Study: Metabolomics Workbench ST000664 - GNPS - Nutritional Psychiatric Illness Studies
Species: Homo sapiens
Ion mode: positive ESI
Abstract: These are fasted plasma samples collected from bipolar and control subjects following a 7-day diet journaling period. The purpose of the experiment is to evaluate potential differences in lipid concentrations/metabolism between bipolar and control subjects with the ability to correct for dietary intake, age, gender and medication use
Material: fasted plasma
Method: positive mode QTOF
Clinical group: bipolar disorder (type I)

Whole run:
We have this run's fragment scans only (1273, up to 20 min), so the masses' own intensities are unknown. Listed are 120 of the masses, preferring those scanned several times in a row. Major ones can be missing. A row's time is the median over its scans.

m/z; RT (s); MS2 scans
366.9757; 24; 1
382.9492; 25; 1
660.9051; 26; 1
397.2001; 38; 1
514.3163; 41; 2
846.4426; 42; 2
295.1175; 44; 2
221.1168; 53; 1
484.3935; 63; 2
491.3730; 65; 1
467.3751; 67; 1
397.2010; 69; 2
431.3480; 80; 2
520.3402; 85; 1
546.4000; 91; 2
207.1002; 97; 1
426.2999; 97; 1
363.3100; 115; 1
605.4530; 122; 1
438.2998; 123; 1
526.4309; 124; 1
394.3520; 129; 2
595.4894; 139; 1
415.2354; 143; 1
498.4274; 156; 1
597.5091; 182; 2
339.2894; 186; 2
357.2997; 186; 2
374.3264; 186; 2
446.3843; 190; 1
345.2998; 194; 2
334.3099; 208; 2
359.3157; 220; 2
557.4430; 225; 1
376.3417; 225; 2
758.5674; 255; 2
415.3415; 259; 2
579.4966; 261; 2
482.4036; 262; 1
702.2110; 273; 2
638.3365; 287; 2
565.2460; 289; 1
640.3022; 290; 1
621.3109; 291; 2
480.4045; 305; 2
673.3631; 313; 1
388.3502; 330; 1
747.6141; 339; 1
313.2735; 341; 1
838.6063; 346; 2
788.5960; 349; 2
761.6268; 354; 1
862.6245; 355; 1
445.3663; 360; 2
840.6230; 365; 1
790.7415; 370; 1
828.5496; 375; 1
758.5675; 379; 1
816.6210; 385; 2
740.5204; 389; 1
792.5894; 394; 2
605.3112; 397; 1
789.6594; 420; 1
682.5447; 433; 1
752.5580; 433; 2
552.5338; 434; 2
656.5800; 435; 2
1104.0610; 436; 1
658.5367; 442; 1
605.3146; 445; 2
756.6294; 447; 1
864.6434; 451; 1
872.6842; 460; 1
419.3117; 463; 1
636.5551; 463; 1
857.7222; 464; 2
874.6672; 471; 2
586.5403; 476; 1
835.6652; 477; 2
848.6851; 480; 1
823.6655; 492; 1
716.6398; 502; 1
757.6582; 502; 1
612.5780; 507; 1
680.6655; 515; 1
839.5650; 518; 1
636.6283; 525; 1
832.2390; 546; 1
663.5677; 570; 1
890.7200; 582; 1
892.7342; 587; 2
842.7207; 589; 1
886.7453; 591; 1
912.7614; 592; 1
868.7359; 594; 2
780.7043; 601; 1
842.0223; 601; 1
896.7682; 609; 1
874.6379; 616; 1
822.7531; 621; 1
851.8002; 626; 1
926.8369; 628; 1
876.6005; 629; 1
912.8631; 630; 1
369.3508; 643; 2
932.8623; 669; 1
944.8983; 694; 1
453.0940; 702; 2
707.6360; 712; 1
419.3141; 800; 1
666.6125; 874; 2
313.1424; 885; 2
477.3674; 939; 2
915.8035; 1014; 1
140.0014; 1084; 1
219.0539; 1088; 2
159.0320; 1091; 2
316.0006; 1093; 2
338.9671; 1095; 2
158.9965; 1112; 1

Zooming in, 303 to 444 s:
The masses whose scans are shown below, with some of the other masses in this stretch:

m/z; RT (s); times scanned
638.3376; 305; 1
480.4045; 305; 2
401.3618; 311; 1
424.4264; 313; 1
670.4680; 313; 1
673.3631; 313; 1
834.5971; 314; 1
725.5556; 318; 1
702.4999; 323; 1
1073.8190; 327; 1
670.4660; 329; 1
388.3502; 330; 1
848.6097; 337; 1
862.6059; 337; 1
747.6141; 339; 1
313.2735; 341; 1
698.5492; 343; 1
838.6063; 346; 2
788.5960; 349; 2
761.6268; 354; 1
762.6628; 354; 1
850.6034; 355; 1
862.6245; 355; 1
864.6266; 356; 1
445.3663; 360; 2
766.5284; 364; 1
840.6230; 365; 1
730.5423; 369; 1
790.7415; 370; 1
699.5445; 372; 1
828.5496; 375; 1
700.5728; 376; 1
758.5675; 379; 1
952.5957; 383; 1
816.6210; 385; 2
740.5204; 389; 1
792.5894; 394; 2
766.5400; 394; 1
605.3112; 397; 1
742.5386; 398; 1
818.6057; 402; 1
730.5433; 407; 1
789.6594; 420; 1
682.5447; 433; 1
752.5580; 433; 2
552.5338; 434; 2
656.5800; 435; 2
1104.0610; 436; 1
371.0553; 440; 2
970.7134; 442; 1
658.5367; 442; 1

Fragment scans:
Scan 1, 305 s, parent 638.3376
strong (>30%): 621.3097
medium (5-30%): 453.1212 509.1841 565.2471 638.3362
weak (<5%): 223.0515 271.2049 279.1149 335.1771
Best ion formula, uncertain: C33H54NO7P2+. Confidence 0.59.
Candidates for C33H50O7P2 [M+NH4]+, with the chance of each:
CC(C)(C)c1ccc(OP2OCC3(CO2)COP(=O)(Oc2ccc(C(C)(C)C)cc2C(C)(C)C)OC3)c(C(C)(C)C)c1 (0.39)
something else (0.61)
Fragment ions:
453.1212 C21H27O7P2+
509.1841 C25H35O7P2+
565.2471 C29H43O7P2+ (C4H11N lost)
621.3097 C33H51O7P2+ (NH3 lost)
638.3362 C33H54NO7P2+ (precursor)

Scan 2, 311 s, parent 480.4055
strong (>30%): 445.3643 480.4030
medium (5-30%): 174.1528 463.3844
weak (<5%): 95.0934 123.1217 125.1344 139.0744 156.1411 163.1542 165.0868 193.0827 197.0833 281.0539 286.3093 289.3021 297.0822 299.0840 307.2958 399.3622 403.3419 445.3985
Best ion formula, uncertain: C29H54NO4+. A better scan would help confirm this.

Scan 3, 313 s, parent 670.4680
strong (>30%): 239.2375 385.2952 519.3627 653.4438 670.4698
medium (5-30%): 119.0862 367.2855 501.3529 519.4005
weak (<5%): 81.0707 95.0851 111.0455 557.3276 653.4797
Best ion formula, uncertain: C40H64NO7+. Confidence 0.62.
Fragment ions:
119.0862 C9H11+
239.2375 C16H31O+
367.2855 C22H39O4+
385.2952 C22H41O5+
519.4005 C39H51+
653.4438 C40H61O7+ (NH3 lost)
670.4698 C40H64NO7+ (precursor)

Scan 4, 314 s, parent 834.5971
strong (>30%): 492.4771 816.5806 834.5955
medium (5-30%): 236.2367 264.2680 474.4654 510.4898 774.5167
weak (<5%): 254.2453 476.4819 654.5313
A weak lead: Hex2Cer 32:1;O2, C44H83NO13, [M+H]+. Confidence 0.57.
Fragment ions:
236.2367 C16H30N+
264.2680 C18H34N+
474.4654 C32H60NO+
492.4771 C32H62NO2+
510.4898 C32H64NO3+
654.5313 C38H72NO7+
816.5806 C44H82NO12+ (H2O lost)
834.5955 C44H84NO13+ (precursor)

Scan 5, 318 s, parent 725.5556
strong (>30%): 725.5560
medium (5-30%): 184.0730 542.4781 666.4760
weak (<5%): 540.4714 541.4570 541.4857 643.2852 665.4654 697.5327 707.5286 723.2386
Likely formula C41H77N2O6P ([M+H]+, ion C41H78N2O6P+).

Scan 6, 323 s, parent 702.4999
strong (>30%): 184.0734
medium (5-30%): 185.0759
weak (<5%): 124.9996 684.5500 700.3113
Likely formula C38H72NO8P ([M+H]+, ion C38H73NO8P+). Confidence 0.99. Likely class: Glycerophospholipids.
Fragment ions:
184.0734 C5H15NO4P+

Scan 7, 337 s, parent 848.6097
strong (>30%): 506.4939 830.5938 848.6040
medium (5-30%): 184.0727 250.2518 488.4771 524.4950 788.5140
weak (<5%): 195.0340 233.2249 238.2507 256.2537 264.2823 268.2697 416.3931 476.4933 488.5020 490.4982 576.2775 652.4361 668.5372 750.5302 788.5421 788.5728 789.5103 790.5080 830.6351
Likely formula C45H85NO13 ([M+H]+, ion C45H86NO13+). Confidence 0.96. Likely class: Sphingolipids.
Fragment ions:
233.2249 C17H29+
250.2518 C17H32N+
490.4982 C33H64NO+
506.4939 C33H64NO2+
830.5938 C45H84NO12+ (H2O lost)
848.6040 C45H86NO13+ (precursor)

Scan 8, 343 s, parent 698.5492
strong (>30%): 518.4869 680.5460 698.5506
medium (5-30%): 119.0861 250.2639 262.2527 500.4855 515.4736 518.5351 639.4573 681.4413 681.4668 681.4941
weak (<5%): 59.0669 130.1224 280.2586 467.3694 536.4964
Losses from the precursor: C6H12O6 to 518.4869. By mass alone: 119.0861 C9H11+.

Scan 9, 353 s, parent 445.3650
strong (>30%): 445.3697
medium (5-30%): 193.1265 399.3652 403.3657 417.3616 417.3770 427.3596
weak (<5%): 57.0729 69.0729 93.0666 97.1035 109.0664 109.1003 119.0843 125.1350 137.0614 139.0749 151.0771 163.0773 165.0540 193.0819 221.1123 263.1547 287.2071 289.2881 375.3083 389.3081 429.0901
Best ion formula, uncertain: C29H49O3+. A better scan would help confirm this.

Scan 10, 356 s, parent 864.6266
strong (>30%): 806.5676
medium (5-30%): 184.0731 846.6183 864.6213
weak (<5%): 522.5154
A weak lead: Hex2Cer 34:1;O2, C46H87NO13, [M+H]+. What was isolated is the M+2 isotope of that ion. Confidence 0.62.

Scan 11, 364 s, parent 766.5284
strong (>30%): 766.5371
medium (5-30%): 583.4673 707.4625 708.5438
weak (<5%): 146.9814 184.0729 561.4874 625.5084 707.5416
Composition C41H78NNaO8P+; not identified further. Confidence 0.98. Likely class: Glycerophospholipids.
Fragment ions:
146.9814 C2H5NaO4P+
707.4625 C38H69NaO8P+ (C3H9N lost)
766.5371 C41H78NNaO8P+ (precursor)

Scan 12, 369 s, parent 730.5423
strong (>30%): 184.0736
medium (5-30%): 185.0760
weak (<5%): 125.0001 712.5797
Best ion formula, uncertain: C40H77NO8P+. Confidence 0.77. Likely class: Glycerophospholipids.
Fragment ions:
184.0736 C5H15NO4P+

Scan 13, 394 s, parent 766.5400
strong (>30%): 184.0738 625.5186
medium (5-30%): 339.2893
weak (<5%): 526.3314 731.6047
Composition C43H77NO8P+; not identified further. Confidence 1.00. Likely class: Glycerophospholipids.
Fragment ions:
184.0738 C5H15NO4P+
339.2893 C21H39O3+
625.5186 C41H69O4+

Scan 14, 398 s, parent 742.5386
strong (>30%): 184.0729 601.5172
Composition C41H77NO8P+; not identified further. Confidence 0.98. Likely class: Glycerophospholipids.
Fragment ions:
184.0729 C5H15NO4P+
601.5172 C39H69O4+

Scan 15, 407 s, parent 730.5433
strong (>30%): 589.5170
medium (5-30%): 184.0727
Best ion formula, uncertain: C40H77NO8P+. Confidence 0.87. Likely class: Glycerophospholipids.
Fragment ions:
184.0727 C5H15NO4P+
589.5170 C38H69O4+

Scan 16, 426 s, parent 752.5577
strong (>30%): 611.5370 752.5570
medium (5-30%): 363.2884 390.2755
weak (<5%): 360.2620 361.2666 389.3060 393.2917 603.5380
Likely formula C43H78NO7P ([M+H]+, ion C43H79NO7P+). Confidence 0.98. Likely class: Glycerophospholipids.
Fragment ions:
363.2884 C23H39O3+
390.2755 C20H41NO4P+
611.5370 C41H71O3+
752.5570 C43H79NO7P+ (precursor)

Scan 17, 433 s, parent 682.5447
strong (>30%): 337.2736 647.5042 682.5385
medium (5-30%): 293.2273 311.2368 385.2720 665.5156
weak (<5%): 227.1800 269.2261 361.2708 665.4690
Best ion formula, uncertain: C43H72NO5+.
Fragment ions:
293.2273 C22H29+
311.2368 C22H31O+
337.2736 C21H37O3+
385.2720 C25H37O3+
647.5042 C43H67O4+ (H2O + NH3 lost)
665.5156 C43H69O5+ (NH3 lost)
682.5385 C43H72NO5+ (precursor)

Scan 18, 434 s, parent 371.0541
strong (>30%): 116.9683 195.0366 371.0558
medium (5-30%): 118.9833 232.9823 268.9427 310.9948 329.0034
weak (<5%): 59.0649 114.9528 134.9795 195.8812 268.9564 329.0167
Reads as metal adduct ion. Confidence 0.78.

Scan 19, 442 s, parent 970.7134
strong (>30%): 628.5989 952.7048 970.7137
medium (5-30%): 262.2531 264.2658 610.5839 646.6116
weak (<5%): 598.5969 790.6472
Likely formula C54H99NO13 ([M+H]+, ion C54H100NO13+). Confidence 0.99. Likely class: Sphingolipids.
Fragment ions:
262.2531 C18H32N+
646.6116 C42H80NO3+
952.7048 C54H98NO12+ (H2O lost)
970.7137 C54H100NO13+ (precursor)

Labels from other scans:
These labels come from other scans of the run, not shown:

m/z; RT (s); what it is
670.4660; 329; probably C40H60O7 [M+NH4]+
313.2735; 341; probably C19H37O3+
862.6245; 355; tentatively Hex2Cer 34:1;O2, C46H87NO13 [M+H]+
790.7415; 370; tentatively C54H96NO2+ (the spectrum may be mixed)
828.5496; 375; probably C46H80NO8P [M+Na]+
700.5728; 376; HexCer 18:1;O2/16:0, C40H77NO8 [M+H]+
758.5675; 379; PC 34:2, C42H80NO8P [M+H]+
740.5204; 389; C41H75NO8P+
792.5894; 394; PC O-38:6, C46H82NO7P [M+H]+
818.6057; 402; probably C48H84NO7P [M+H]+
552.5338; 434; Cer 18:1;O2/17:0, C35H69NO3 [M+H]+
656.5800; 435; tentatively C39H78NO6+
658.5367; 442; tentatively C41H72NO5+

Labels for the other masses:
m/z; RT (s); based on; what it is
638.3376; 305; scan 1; tentatively C33H54NO7P2+
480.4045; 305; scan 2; tentatively C29H54NO4+
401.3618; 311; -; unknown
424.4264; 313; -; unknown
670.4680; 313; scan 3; tentatively C40H64NO7+
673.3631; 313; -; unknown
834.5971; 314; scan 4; tentatively Hex2Cer 32:1;O2, C44H83NO13 [M+H]+
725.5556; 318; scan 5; probably C41H77N2O6P [M+H]+
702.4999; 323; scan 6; probably C38H72NO8P [M+H]+
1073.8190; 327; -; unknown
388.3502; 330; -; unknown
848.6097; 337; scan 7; probably C45H85NO13 [M+H]+
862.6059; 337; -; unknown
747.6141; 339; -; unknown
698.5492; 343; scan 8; unknown
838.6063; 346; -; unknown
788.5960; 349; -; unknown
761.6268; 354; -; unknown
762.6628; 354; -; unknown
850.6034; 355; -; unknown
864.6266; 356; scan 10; perhaps an isotope peak of C46H88NO13+
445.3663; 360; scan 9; tentatively C29H49O3+
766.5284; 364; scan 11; C41H78NNaO8P+
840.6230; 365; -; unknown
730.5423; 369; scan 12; tentatively C40H77NO8P+
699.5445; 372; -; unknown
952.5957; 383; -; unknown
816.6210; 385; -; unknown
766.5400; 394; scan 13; C43H77NO8P+
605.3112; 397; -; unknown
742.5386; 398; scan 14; C41H77NO8P+
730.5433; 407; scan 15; tentatively C40H77NO8P+
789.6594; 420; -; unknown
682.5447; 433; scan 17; tentatively C43H72NO5+
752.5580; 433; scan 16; probably C43H78NO7P [M+H]+
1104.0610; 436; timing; probably [2M+H]+ of the molecule that gives 552.5338 (Cer 18:1;O2/17:0)
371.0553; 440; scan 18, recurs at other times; probably a metal adduct ion (perhaps background, or a peak's tail)
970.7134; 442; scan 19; probably C54H99NO13 [M+H]+

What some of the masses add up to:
- At 434 s, 2 masses probably come from one molecule, Cer 18:1;O2/17:0 (C35H69NO3): 552.5338 [M+H]+ and 1104.0610 [2M+H]+.